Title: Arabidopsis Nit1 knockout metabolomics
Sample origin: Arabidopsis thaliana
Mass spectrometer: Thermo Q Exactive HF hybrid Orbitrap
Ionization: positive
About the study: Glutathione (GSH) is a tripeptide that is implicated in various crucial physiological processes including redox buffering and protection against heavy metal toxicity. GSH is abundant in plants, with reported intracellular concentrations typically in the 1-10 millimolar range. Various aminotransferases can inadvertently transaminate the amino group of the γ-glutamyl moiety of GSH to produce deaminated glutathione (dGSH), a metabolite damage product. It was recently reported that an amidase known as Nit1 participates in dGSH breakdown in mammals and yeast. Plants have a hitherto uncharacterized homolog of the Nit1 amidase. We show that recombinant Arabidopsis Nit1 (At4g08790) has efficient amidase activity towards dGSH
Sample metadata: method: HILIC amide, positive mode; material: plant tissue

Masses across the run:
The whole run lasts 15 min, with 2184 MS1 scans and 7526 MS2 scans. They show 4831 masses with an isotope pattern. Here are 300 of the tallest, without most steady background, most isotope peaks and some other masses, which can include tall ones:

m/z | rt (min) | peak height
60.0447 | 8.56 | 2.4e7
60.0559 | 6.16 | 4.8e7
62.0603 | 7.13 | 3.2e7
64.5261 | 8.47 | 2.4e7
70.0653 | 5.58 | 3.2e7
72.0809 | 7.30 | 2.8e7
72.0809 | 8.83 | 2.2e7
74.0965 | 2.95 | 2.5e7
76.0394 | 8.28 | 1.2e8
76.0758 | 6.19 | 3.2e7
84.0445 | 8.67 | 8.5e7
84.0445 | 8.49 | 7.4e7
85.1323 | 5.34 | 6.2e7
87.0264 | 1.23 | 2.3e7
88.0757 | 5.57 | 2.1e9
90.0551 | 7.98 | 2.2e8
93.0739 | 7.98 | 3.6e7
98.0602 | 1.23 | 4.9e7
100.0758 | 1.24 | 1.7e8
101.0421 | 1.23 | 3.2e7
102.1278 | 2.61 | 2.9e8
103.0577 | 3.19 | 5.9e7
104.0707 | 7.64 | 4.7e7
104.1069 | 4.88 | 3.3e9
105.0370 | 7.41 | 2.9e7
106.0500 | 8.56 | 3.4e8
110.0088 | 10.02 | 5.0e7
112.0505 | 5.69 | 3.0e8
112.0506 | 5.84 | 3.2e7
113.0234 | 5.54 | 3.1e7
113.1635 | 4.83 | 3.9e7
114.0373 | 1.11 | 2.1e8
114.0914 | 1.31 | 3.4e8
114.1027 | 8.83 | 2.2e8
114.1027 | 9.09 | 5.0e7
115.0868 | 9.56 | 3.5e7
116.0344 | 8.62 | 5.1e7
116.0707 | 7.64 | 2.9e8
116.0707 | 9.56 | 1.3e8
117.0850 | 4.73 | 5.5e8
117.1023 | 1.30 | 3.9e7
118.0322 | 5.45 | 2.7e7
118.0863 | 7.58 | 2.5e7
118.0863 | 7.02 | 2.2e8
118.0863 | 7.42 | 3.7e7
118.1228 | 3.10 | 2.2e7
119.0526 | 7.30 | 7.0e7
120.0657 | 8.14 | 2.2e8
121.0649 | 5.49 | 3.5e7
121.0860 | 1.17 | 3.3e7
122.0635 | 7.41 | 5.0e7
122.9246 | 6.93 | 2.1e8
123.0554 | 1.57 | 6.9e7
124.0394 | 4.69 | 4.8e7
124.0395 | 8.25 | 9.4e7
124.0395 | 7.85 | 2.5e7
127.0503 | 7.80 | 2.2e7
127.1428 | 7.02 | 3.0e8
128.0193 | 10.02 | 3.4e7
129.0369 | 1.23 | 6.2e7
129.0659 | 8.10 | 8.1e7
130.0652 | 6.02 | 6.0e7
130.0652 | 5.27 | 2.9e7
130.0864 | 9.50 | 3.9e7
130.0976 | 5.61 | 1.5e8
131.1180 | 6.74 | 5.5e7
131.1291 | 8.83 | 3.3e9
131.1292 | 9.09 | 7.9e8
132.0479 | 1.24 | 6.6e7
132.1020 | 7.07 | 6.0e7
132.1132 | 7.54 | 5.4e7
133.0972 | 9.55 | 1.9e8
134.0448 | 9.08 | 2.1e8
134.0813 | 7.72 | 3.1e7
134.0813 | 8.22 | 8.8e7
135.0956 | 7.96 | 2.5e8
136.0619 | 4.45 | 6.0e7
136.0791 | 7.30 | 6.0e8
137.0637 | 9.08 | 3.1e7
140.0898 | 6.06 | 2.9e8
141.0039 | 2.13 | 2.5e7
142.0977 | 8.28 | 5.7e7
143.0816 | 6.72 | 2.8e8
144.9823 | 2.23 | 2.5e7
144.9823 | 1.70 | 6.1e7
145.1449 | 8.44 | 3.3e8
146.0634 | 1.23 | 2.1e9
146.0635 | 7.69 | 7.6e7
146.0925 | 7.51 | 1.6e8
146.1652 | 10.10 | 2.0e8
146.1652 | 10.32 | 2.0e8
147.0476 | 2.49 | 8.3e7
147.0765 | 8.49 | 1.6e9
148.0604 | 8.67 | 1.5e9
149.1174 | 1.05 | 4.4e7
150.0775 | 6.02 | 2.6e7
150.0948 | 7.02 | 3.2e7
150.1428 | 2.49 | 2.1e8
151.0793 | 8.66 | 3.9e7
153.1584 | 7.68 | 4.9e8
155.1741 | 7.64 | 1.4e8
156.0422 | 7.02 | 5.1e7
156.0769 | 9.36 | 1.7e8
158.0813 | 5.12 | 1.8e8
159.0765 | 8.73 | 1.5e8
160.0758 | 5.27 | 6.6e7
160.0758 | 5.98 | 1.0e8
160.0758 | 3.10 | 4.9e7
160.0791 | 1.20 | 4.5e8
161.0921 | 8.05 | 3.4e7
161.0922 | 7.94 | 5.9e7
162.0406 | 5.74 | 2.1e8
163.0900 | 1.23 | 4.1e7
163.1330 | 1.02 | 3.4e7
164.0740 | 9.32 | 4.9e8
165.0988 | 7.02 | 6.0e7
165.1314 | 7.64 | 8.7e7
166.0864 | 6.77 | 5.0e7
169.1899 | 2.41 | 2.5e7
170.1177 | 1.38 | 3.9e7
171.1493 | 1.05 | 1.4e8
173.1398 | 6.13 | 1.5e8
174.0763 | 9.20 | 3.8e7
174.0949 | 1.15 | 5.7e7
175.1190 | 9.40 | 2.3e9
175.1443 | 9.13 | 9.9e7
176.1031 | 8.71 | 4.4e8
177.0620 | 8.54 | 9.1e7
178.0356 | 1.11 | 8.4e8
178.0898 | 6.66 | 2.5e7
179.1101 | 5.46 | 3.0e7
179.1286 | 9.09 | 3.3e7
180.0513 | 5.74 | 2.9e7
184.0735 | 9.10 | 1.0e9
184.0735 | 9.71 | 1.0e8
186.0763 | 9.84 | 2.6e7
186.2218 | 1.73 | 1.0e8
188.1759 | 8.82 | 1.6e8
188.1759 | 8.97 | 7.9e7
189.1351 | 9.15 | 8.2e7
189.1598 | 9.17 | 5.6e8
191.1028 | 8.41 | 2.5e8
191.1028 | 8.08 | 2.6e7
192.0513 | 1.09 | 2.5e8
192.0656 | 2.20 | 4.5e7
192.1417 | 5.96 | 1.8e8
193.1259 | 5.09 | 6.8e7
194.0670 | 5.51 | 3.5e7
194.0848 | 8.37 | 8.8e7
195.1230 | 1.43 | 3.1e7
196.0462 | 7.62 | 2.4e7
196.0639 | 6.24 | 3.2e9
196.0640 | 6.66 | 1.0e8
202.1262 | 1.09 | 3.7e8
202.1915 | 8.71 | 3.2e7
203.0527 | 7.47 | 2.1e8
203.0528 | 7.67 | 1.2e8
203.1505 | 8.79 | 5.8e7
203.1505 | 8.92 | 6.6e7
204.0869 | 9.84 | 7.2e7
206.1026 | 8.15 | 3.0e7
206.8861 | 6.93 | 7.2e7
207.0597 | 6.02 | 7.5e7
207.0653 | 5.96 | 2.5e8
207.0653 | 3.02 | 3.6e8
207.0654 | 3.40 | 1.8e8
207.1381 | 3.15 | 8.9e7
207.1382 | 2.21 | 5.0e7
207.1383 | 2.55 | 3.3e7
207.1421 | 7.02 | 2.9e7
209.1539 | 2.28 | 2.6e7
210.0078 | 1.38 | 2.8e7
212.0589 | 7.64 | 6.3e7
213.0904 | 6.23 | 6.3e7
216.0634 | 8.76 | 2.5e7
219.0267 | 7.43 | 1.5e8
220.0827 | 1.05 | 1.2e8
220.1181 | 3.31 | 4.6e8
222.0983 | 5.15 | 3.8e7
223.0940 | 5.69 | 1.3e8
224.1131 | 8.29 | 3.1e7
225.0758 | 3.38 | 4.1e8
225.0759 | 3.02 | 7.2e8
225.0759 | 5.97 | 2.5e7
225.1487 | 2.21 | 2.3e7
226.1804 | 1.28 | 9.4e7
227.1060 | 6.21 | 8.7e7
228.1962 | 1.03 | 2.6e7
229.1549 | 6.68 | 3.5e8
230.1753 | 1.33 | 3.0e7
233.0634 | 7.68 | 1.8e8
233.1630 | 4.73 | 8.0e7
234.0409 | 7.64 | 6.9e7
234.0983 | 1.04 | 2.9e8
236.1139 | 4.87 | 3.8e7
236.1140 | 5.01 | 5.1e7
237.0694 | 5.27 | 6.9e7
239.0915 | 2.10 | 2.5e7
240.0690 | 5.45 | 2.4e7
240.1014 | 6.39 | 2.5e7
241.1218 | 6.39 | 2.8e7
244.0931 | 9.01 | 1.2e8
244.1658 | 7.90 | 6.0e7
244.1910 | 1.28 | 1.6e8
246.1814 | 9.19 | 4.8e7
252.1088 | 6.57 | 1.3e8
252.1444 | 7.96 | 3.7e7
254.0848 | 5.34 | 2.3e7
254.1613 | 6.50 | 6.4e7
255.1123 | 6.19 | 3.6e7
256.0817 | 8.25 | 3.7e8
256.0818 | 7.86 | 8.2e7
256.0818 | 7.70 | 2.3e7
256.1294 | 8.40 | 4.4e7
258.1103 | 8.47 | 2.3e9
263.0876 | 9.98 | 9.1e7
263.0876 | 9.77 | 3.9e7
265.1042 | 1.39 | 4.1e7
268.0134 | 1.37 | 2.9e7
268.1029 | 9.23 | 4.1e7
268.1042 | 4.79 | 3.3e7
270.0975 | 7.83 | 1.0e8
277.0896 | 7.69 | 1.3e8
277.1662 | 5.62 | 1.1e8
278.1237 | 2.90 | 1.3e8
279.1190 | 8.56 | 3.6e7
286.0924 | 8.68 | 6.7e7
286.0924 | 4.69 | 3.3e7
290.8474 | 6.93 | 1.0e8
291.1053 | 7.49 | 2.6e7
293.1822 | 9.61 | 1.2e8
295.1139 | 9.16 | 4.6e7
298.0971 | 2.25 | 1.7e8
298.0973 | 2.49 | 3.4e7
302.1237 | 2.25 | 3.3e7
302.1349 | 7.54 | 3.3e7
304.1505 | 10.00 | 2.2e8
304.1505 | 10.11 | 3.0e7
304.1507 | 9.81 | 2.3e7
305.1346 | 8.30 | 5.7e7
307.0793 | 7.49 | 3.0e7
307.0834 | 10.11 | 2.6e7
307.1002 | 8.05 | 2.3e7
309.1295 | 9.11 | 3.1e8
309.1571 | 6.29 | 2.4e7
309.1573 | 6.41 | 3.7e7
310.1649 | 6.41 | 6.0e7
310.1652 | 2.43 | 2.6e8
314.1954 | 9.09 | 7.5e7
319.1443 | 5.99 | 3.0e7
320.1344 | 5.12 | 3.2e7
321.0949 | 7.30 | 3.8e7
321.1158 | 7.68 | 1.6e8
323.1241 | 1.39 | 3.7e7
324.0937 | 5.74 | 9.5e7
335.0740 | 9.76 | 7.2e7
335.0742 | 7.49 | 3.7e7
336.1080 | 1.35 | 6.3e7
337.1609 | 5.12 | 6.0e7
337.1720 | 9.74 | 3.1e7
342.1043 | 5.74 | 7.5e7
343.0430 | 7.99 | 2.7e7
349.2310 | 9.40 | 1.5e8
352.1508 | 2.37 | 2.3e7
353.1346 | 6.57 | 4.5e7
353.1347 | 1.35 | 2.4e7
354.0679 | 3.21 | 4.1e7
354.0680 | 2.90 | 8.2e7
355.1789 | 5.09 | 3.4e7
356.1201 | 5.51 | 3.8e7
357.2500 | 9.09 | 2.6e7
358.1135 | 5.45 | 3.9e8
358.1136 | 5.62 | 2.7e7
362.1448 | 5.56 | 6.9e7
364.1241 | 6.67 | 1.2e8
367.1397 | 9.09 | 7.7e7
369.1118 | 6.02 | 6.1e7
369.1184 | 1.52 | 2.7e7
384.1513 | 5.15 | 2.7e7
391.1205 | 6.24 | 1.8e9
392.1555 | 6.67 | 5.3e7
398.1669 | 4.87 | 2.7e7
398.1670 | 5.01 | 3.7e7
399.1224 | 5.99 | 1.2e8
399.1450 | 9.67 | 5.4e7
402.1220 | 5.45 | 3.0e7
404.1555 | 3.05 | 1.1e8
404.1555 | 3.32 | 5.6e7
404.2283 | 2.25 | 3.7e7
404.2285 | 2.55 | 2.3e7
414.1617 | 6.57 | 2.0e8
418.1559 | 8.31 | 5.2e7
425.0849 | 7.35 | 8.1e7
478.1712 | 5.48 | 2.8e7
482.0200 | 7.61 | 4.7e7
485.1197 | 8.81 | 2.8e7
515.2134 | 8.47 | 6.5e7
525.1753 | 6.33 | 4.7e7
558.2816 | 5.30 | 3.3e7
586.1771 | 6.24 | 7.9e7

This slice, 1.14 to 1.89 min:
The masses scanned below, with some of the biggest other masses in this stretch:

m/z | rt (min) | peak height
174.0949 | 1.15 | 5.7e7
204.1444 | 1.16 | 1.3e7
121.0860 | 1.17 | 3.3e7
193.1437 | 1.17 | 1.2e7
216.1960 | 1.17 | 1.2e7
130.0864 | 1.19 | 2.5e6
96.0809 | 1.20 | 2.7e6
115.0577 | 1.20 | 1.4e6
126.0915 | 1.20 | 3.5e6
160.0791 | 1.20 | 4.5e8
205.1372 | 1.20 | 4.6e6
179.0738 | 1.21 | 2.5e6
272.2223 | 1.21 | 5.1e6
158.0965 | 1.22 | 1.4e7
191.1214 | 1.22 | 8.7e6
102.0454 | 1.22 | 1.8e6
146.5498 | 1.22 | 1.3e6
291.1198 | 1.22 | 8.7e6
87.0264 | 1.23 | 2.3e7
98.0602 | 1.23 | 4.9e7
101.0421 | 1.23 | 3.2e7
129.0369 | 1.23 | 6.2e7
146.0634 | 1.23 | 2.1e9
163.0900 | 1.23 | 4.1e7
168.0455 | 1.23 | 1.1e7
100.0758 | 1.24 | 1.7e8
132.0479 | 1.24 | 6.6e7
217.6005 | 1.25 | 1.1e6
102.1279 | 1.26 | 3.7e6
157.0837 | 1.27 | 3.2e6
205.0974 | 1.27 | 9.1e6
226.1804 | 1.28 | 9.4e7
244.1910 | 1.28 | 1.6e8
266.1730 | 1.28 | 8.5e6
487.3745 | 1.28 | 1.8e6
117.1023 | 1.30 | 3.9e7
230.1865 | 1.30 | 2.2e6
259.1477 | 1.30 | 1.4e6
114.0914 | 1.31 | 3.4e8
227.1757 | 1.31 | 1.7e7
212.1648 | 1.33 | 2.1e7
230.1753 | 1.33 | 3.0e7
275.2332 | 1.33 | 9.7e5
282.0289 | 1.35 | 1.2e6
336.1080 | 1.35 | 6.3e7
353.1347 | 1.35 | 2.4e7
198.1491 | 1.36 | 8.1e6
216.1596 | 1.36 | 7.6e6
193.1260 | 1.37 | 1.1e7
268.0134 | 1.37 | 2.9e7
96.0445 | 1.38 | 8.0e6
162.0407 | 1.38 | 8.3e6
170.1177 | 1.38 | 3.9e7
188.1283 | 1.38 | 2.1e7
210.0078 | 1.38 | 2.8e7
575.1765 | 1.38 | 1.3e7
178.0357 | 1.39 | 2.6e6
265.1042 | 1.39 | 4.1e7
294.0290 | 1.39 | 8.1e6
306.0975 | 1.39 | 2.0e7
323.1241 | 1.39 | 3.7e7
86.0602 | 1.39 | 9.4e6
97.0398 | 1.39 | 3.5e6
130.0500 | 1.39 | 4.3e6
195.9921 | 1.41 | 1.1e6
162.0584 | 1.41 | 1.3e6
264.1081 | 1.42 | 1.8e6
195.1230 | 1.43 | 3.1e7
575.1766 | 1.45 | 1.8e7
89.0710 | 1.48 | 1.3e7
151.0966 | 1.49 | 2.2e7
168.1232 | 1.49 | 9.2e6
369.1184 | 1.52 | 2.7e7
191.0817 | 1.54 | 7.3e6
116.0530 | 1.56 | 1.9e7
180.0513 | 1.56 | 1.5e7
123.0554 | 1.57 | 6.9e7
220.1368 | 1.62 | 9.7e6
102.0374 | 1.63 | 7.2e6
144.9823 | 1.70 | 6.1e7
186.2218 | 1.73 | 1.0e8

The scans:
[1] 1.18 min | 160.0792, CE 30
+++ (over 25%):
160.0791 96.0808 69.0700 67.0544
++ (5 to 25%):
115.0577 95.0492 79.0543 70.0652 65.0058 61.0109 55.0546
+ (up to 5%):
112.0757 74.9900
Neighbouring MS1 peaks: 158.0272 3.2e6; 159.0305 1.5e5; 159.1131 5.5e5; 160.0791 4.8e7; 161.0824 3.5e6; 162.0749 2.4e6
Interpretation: The ion is C7H14NOS+.
Peak formulas, by exact mass:
55.0546: C4H7+
61.0109: C2H5S+ (C5H9NO lost)
65.0058: CH5OS+ (C6H9N lost)
67.0544: C5H7+ (C2H7NOS lost)
69.0700: C5H9+ (C2H5NOS lost)
70.0652: C4H8N+ (C3H6OS lost)
79.0543: C6H7+
95.0492: C6H7O+
96.0808: C6H10N+ (CH4OS lost)
115.0577: C6H11S+ (CH3NO lost)
160.0791: precursor

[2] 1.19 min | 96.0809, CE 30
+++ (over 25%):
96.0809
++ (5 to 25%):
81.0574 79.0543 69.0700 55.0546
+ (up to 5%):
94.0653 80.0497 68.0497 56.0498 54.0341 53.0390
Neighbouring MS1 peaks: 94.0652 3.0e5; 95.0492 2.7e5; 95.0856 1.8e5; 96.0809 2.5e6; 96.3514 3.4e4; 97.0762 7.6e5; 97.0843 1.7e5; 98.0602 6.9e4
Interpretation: Appears at about the same time as scan 1, whose fragments include this mass, so it may be a piece broken off in the ion source. Without that clue: The ion is C6H10N+. Possibly formed in the source.
Peak formulas, by exact mass:
53.0390: C4H5+ (C2H5N lost)
54.0341: C3H4N+ (C3H6 lost)
55.0546: C4H7+ (C2H3N lost)
56.0498: C3H6N+ (C3H4 lost)
68.0497: C4H6N+ (C2H4 lost)
69.0700: C5H9+ (HCN lost)
79.0543: C6H7+ (NH3 lost)
80.0497: C5H6N+ (CH4 lost)
96.0809: precursor

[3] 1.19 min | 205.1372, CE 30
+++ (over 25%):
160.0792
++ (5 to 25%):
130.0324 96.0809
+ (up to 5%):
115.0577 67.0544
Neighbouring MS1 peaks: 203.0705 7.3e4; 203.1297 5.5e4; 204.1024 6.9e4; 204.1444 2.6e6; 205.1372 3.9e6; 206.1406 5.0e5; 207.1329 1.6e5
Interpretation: Best ion formula, uncertain: C9H21N2OS+.
Peak formulas, by exact mass:
67.0544: C5H7+
96.0809: C6H10N+
115.0577: C6H11S+ (C3H10N2O lost)
160.0792: C7H14NOS+ (C2H7N lost)

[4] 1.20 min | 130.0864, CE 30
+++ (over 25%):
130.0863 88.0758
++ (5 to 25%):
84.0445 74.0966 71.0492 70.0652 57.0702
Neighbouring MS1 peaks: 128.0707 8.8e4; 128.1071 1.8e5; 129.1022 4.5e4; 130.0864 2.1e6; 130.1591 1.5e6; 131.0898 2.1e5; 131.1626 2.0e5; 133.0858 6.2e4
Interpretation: The ion is C6H12NO2+.
Peak formulas, by exact mass:
57.0702: C4H9+ (C2H3NO2 lost)
70.0652: C4H8N+ (C2H4O2 lost)
71.0492: C4H7O+ (C2H5NO lost)
74.0966: C4H12N+ (C2O2 lost)
84.0445: C4H6NO+ (C2H6O lost)
88.0758: C4H10NO+ (C2H2O lost)
130.0863: precursor

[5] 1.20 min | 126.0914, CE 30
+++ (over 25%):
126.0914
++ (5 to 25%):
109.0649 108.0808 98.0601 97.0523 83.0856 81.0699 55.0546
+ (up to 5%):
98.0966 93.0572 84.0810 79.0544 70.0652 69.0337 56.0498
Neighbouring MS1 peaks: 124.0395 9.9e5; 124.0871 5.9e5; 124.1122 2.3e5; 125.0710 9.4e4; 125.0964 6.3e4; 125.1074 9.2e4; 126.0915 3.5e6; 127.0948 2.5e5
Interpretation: Likely formula C7H11NO ([M+H]+, ion C7H12NO+).
Peak formulas, by exact mass:
55.0546: C4H7+ (C3H5NO lost)
56.0498: C3H6N+ (C4H6O lost)
69.0337: C4H5O+ (C3H7N lost)
70.0652: C4H8N+ (C3H4O lost)
79.0544: C6H7+ (CH5NO lost)
81.0699: C6H9+ (CH3NO lost)
83.0856: C6H11+ (HNCO lost)
84.0810: C5H10N+ (C2H2O lost)
98.0601: C5H8NO+ (C2H4 lost)
98.0966: C6H12N+ (CO lost)
108.0808: C7H10N+ (H2O lost)
109.0649: C7H9O+ (NH3 lost)
126.0914: precursor
Chance of each structure for C7H11NO [M+H]+:
4-ethyl-3-methyl-1,2-dihydropyrrol-5-one, CCC1=C(C)CNC1=O, p=0.17
4-propyl-1,2-dihydropyrrol-5-one, CCCC1=CCNC1=O, p=0.08
other, p=0.75

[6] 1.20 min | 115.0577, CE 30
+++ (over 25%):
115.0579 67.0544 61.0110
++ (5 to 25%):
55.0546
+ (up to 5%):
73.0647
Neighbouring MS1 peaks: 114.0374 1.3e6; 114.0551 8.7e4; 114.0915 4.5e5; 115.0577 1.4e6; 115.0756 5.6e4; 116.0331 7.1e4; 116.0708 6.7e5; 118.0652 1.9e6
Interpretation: Appears at about the same time as scan 1, whose fragments include this mass, so it may be a piece broken off in the ion source. Going by this scan only: The ion is C6H11S+. Possibly formed in the source.
Peak formulas, by exact mass:
55.0546: C4H7+ (C2H4S lost)
61.0110: C2H5S+ (C4H6 lost)
67.0544: C5H7+ (CH4S lost)
115.0579: precursor

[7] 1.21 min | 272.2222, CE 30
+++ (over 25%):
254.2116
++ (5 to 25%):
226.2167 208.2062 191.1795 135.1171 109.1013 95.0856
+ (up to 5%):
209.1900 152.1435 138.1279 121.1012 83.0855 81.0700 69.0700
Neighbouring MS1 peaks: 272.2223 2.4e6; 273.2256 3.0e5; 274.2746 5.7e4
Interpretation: Likely formula C15H29NO3 ([M+H]+, ion C15H30NO3+).
Peak formulas, by exact mass:
69.0700: C5H9+
81.0700: C6H9+
95.0856: C7H11+
109.1013: C8H13+
121.1012: C9H13+
135.1171: C10H15+
152.1435: C10H18N+
191.1795: C14H23+
208.2062: C14H26N+ (CH2O2 + H2O lost)
209.1900: C14H25O+ (CH5NO2 lost)
226.2167: C14H28NO+ (CH2O2 lost)
254.2116: C15H28NO2+ (H2O lost)
Chance of each structure for C15H29NO3 [M+H]+:
15-amino-15-oxopentadecanoic acid, NC(=O)CCCCCCCCCCCCCC(=O)O (in silico), p=0.16
other, p=0.84

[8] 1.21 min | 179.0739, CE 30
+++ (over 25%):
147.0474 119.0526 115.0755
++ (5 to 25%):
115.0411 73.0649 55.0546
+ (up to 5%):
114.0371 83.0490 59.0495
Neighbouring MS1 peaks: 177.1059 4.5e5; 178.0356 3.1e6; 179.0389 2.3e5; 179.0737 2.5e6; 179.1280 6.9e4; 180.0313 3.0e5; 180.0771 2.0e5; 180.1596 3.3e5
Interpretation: Likely formula C7H14O3S ([M+H]+, ion C7H15O3S+).
Peak formulas, by exact mass:
55.0546: C4H7+
73.0649: C4H9O+
115.0755: C6H11O2+ (CH4OS lost)
119.0526: C5H11OS+ (C2H4O2 lost)
147.0474: C6H11O2S+ (CH4O lost)
Chance of each structure for C7H14O3S [M+H]+:
methyl 5-methylsulfinylpentanoate, COC(=O)CCCCS(C)=O, p=0.43
other, p=0.57

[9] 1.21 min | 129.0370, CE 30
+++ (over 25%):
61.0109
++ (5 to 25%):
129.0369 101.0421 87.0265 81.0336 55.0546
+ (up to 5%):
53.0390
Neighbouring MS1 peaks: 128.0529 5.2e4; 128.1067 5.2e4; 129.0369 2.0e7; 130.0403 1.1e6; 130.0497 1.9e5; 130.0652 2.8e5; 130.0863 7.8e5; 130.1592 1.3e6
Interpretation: The ion is C6H9OS+.
Peak formulas, by exact mass:
53.0390: C4H5+ (C2H4OS lost)
55.0546: C4H7+ (C2H2OS lost)
61.0109: C2H5S+ (C4H4O lost)
81.0336: C5H5O+ (CH4S lost)
87.0265: C4H7S+ (C2H2O lost)
101.0421: C5H9S+ (CO lost)
129.0369: precursor

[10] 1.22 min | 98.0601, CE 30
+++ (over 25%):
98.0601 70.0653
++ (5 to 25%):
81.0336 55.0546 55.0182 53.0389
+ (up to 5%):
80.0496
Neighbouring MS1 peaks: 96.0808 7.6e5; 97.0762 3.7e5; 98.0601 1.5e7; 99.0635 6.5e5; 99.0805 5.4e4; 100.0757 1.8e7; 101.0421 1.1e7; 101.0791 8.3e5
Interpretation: The ion is C5H8NO+. Possibly formed in the source.
Peak formulas, by exact mass:
53.0389: C4H5+ (CH3NO lost)
55.0182: C3H3O+ (C2H5N lost)
55.0546: C4H7+ (HNCO lost)
70.0653: C4H8N+ (CO lost)
80.0496: C5H6N+ (H2O lost)
81.0336: C5H5O+ (NH3 lost)
98.0601: precursor

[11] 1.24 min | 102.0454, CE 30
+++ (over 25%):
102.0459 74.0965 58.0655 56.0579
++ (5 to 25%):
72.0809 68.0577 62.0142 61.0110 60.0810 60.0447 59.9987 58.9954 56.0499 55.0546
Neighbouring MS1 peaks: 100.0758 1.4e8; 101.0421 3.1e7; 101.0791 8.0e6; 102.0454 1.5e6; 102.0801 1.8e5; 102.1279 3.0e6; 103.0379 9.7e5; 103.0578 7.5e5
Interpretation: No confident formula. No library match. The spectrum may be mixed.

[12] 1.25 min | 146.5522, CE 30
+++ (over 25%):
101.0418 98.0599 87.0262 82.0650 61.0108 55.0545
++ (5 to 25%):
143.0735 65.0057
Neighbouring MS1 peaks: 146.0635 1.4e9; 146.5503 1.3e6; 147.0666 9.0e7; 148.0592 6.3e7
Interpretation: No confident formula. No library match. The spectrum may be mixed.

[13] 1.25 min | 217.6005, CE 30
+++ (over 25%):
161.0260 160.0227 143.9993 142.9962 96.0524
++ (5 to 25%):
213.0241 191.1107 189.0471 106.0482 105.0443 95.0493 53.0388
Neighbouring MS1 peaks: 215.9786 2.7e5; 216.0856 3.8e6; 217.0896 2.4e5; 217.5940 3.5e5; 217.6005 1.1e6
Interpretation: No confident formula. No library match.

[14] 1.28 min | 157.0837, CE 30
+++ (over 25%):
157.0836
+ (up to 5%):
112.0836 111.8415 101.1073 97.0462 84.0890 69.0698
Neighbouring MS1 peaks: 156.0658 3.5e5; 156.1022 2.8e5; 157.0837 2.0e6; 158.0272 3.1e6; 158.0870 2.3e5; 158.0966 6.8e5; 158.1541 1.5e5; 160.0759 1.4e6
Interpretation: The ion is C6H14NaO3+. This ion alone may not settle the call.

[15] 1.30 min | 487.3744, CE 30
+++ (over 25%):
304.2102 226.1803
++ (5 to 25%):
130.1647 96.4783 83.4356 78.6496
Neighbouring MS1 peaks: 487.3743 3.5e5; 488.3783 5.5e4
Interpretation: Best ion formula, uncertain: C26H51N2O6+. A better scan would help confirm this.
Peak formulas, by exact mass:
226.1803: C13H24NO2+

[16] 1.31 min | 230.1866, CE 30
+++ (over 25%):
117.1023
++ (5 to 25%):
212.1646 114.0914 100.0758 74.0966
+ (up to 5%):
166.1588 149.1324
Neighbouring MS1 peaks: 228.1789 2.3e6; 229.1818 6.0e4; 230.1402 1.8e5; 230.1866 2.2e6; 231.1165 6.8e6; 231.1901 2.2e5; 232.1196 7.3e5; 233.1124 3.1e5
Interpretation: Best ion formula, uncertain: C11H24N3O2+.
Peak formulas, by exact mass:
74.0966: C4H12N+
100.0758: C5H10NO+
114.0914: C6H12NO+
117.1023: C5H13N2O+

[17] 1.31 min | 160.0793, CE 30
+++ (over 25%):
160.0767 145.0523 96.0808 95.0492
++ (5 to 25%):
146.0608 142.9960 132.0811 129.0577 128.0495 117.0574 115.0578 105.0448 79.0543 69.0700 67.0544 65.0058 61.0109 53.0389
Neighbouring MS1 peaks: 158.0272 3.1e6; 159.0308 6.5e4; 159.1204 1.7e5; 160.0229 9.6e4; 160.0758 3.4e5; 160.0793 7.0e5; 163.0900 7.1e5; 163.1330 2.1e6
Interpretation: Precursor loses CH3NO to 115.0578. Fragments with one fitting formula: 96.0808 C6H10N+, 69.0700 C5H9+, 67.0544 C5H7+, 53.0389 C4H5+. No confident formula. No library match.

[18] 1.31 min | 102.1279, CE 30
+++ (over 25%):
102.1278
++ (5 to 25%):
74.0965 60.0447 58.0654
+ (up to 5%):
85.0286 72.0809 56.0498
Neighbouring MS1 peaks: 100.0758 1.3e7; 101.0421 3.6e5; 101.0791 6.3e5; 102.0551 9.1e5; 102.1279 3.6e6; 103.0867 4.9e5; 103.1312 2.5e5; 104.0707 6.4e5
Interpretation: Tentatively Triethylamine, CCN(CC)CC (C6H15N, [M+H]+). Likely class: Organonitrogen compounds.
Peak formulas, by exact mass:
58.0654: C3H8N+ (C3H8 lost)
72.0809: C4H10N+ (C2H6 lost)
74.0965: C4H12N+ (C2H4 lost)
102.1278: precursor
Chance of each structure for C6H15N [M+H]+:
Triethylamine, CCN(CC)CC, p=0.69
hexylamine, CCCCCCN, p=0.05
other, p=0.26

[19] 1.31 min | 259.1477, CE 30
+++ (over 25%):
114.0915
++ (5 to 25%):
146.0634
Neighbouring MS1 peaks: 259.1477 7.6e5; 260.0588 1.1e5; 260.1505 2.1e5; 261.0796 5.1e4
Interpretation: Best ion formula, uncertain: C12H23N2O2S+.
Peak formulas, by exact mass:
114.0915: C6H12NO+
146.0634: C6H12NOS+

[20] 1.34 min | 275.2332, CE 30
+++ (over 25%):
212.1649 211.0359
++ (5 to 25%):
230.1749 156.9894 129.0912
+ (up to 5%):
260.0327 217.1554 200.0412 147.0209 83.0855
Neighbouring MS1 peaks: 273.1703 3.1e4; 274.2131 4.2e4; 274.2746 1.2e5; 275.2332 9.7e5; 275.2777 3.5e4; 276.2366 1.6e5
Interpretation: Best ion formula, uncertain: C14H31N2O3+. This ion alone may not settle the call.
Peak formulas, by exact mass:
83.0855: C6H11+
129.0912: C7H13O2+
212.1649: C12H22NO2+
230.1749: C12H24NO3+ (C2H7N lost)

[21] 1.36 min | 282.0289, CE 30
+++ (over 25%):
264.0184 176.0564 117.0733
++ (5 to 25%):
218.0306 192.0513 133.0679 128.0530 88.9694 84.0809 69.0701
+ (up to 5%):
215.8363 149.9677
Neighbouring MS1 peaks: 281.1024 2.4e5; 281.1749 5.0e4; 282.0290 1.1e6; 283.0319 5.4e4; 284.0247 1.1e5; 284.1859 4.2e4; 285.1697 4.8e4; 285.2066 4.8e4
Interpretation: Precursor loses H2O to 264.0184. Fragments with one fitting formula: 84.0809 C5H10N+, 69.0701 C5H9+. Often a marker: 84.0809 (lysine or pipecolate immonium); isomers are possible. No confident formula. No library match.

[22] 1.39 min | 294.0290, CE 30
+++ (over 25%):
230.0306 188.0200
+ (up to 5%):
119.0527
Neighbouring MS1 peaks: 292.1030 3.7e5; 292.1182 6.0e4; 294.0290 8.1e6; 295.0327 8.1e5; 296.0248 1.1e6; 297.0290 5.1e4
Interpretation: Best ion formula, uncertain: C10H16NO3S3+.
Peak formulas, by exact mass:
188.0200: C7H10NOS2+
230.0306: C9H12NO2S2+ (CH4OS lost)

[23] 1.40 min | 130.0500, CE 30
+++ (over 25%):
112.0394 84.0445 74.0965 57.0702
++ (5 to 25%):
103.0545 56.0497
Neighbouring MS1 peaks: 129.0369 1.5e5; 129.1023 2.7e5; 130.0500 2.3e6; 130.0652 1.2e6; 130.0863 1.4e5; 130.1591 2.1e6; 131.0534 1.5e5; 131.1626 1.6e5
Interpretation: Likely formula C5H7NO3 ([M+H]+, ion C5H8NO3+). The spectrum may be mixed.
Peak formulas, by exact mass:
56.0497: C3H6N+ (C2H2O3 lost)
84.0445: C4H6NO+ (CH2O2 lost)
112.0394: C5H6NO2+ (H2O lost)

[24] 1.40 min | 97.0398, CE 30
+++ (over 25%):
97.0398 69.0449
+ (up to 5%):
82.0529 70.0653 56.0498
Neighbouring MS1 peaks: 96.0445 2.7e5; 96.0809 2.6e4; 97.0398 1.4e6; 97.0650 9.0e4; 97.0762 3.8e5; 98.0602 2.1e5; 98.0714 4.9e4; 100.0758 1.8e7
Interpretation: Likely formula C4H4N2O ([M+H]+, ion C4H5N2O+). A better scan would help confirm this.
Peak formulas, by exact mass:
69.0449: C3H5N2+ (CO lost)
97.0398: precursor
Chance of each structure for C4H4N2O [M+H]+:
1H-imidazole-5-carbaldehyde, O=Cc1cnc[nH]1, p=0.12
other, p=0.88

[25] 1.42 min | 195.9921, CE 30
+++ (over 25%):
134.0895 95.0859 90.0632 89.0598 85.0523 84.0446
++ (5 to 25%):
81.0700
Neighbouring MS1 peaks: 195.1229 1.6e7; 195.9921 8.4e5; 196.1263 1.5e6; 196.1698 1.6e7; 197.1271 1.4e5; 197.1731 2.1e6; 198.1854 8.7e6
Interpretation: No confident formula. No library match. The spectrum may be mixed.

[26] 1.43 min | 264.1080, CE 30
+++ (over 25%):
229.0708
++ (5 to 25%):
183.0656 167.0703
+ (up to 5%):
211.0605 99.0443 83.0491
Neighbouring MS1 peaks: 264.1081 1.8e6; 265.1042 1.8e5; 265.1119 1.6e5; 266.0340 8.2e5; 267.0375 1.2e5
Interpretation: The ion is C10H18NO7+.
Peak formulas, by exact mass:
167.0703: C9H11O3+
183.0656: C9H11O4+
211.0605: C10H11O5+ (2 H2O + NH3 lost)
229.0708: C10H13O6+ (H2O + NH3 lost)

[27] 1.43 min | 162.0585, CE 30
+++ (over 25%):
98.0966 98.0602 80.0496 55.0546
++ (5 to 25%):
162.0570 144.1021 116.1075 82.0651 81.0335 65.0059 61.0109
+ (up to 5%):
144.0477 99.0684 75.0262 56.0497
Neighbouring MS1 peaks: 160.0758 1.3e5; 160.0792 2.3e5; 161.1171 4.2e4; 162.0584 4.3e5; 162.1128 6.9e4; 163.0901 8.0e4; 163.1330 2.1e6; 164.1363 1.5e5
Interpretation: The ion is C6H12NO2S+.
Peak formulas, by exact mass:
55.0546: C4H7+
61.0109: C2H5S+
65.0059: CH5OS+ (C5H7NO lost)
80.0496: C5H6N+
81.0335: C5H5O+
82.0651: C5H8N+ (CH4O2S lost)
98.0602: C5H8NO+ (CH4OS lost)
98.0966: C6H12N+ (O2S lost)
144.0477: C6H10NOS+ (H2O lost)
162.0570: precursor

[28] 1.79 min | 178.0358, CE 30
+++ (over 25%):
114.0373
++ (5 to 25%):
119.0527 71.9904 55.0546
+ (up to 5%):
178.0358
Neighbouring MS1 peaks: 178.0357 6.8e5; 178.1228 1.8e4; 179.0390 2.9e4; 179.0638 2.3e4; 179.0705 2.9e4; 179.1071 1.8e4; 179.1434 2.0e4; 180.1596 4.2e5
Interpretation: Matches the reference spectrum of sulforaphane. Formula C6H11NOS2, ion [M+H]+, structure CS(=O)CCCCN=C=S.
Peak formulas, by exact mass:
55.0546: C4H7+
71.9904: C2H2NS+
114.0373: C5H8NS+ from *CCCCN=C=S
119.0527: C5H11OS+ from *CCCCS(C)=O
178.0358: precursor

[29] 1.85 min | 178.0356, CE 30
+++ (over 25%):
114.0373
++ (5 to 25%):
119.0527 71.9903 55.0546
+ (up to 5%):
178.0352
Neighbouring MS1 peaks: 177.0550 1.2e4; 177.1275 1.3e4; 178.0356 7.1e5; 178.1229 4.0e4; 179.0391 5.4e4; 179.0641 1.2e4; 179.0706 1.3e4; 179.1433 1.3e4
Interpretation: sulforaphane, C[S+]([O-])CCCCN=C=S or a close isomer (C6H11NOS2, [M+H]+). Likely class: Sulfoxides.
Peak formulas, by exact mass:
55.0546: C4H7+
71.9903: C2H2NS+
114.0373: C5H8NS+ (CH4OS lost)
119.0527: C5H11OS+ (CHNS lost)
178.0352: precursor
Chance of each structure for C6H11NOS2 [M+H]+:
sulforaphane, C[S+]([O-])CCCCN=C=S, p=0.46
other, p=0.54

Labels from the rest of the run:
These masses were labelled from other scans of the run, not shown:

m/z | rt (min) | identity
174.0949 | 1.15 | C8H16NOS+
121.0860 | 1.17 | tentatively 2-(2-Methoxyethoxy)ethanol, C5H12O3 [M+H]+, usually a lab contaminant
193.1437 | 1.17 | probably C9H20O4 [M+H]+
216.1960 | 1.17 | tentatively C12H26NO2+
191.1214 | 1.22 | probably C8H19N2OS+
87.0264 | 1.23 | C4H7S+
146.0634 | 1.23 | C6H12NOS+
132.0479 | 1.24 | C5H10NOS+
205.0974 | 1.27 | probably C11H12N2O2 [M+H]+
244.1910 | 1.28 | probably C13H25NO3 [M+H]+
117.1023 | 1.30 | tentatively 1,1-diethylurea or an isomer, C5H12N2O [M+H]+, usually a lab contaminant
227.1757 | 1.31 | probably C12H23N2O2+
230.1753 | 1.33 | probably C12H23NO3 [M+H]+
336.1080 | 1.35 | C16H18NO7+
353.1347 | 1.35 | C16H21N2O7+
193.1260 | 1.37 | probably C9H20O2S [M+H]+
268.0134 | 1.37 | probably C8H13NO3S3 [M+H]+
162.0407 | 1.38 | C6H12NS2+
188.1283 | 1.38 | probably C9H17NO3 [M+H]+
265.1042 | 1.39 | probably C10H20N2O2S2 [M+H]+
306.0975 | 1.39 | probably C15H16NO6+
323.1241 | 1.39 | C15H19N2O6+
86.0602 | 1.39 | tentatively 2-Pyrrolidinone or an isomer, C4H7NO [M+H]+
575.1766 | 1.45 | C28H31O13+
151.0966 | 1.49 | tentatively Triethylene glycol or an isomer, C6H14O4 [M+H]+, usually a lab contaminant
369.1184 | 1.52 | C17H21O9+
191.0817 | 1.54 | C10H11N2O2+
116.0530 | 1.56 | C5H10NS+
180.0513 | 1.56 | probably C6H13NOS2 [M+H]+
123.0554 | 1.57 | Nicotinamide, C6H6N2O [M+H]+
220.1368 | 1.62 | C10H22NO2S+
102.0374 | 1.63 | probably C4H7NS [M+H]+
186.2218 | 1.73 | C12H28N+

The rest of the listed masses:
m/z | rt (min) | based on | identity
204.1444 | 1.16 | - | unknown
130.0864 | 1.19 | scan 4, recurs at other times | C6H12NO2+ (perhaps background, or a peak's tail)
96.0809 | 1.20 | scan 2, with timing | C6H10N+, probably an in-source fragment of the molecule that gives 160.0791 (C7H14NOS+)
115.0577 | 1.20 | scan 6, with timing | C6H11S+, probably an in-source fragment of the molecule that gives 160.0791 (C7H14NOS+)
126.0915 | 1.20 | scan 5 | probably C7H11NO [M+H]+
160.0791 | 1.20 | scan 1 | C7H14NOS+
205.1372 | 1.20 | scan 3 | tentatively C9H21N2OS+
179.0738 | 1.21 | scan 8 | probably C7H14O3S [M+H]+
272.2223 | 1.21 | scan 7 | probably C15H29NO3 [M+H]+
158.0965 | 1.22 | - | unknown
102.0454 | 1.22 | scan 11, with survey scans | probably an isotope peak of 101.0421
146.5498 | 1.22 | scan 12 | unknown
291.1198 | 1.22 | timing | probably [2M+H]+ of the molecule that gives 146.0634 (C6H11NOS)
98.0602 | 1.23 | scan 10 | C5H8NO+
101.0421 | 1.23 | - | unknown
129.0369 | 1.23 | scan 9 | C6H9OS+
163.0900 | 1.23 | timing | probably [M+NH4]+ of the molecule that gives 146.0634 (C6H11NOS)
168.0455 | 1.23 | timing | probably [M+Na]+ of the molecule that gives 146.0634 (C6H11NOS)
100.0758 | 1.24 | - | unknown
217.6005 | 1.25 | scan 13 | unknown
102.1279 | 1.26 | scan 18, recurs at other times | tentatively Triethylamine, C6H15N [M+H]+, usually a lab contaminant (perhaps background, or a peak's tail)
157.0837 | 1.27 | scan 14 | probably C6H14NaO3+
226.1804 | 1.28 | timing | probably [M+H-H2O]+ of the molecule that gives 244.1910 (C13H25NO3)
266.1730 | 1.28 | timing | probably [M+Na]+ of the molecule that gives 244.1910 (C13H25NO3)
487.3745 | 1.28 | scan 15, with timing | probably [2M+H]+ of the molecule that gives 244.1910 (C13H25NO3)
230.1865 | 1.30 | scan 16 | tentatively C11H24N3O2+
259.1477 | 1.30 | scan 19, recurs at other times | tentatively C12H23N2O2S+ (perhaps background, or a peak's tail)
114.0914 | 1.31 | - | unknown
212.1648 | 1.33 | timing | probably [M+H-H2O]+ of the molecule that gives 230.1753 (C12H23NO3)
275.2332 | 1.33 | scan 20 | tentatively C14H31N2O3+
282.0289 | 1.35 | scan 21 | unknown
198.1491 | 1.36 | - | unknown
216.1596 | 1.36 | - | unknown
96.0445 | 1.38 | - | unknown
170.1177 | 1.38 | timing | probably [M+H-H2O]+ of the molecule that gives 188.1283 (C9H17NO3)
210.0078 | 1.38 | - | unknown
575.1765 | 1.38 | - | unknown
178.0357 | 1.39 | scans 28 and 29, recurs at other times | putatively sulforaphane, C6H11NOS2 [M+H]+ (perhaps background, or a peak's tail)
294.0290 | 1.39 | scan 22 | tentatively C10H16NO3S3+
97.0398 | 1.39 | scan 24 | probably C4H4N2O [M+H]+
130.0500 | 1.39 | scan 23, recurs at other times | probably C5H7NO3 [M+H]+ (the spectrum may be mixed) (perhaps background, or a peak's tail)
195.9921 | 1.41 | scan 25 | unknown
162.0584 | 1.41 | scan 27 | C6H12NO2S+
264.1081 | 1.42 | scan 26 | C10H18NO7+
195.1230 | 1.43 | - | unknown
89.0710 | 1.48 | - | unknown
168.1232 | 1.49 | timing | probably [M+NH4]+ of the molecule that gives 151.0966 (tentatively Triethylene glycol or an isomer), usually a lab contaminant
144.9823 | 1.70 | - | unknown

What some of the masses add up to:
- At 1.23 min, 4 masses probably come from one molecule, C6H11NOS: 146.0634 [M+H]+, 168.0455 [M+Na]+, 163.0900 [M+NH4]+ and 291.1198 [2M+H]+.
- At 1.28 min, 4 masses probably come from one molecule, C13H25NO3: 244.1910 [M+H]+, 266.1730 [M+Na]+, 226.1804 [M+H-H2O]+ and 487.3745 [2M+H]+.
- At 1.33 min, 2 masses probably come from one molecule, C12H23NO3: 230.1753 [M+H]+ and 212.1648 [M+H-H2O]+.
- At 1.38 min, 2 masses probably come from one molecule, C9H17NO3: 188.1283 [M+H]+ and 170.1177 [M+H-H2O]+.
- At 1.49 min, 2 masses probably come from one molecule, tentatively Triethylene glycol or an isomer (C6H14O4), usually a lab contaminant: 151.0966 [M+H]+ and 168.1232 [M+NH4]+.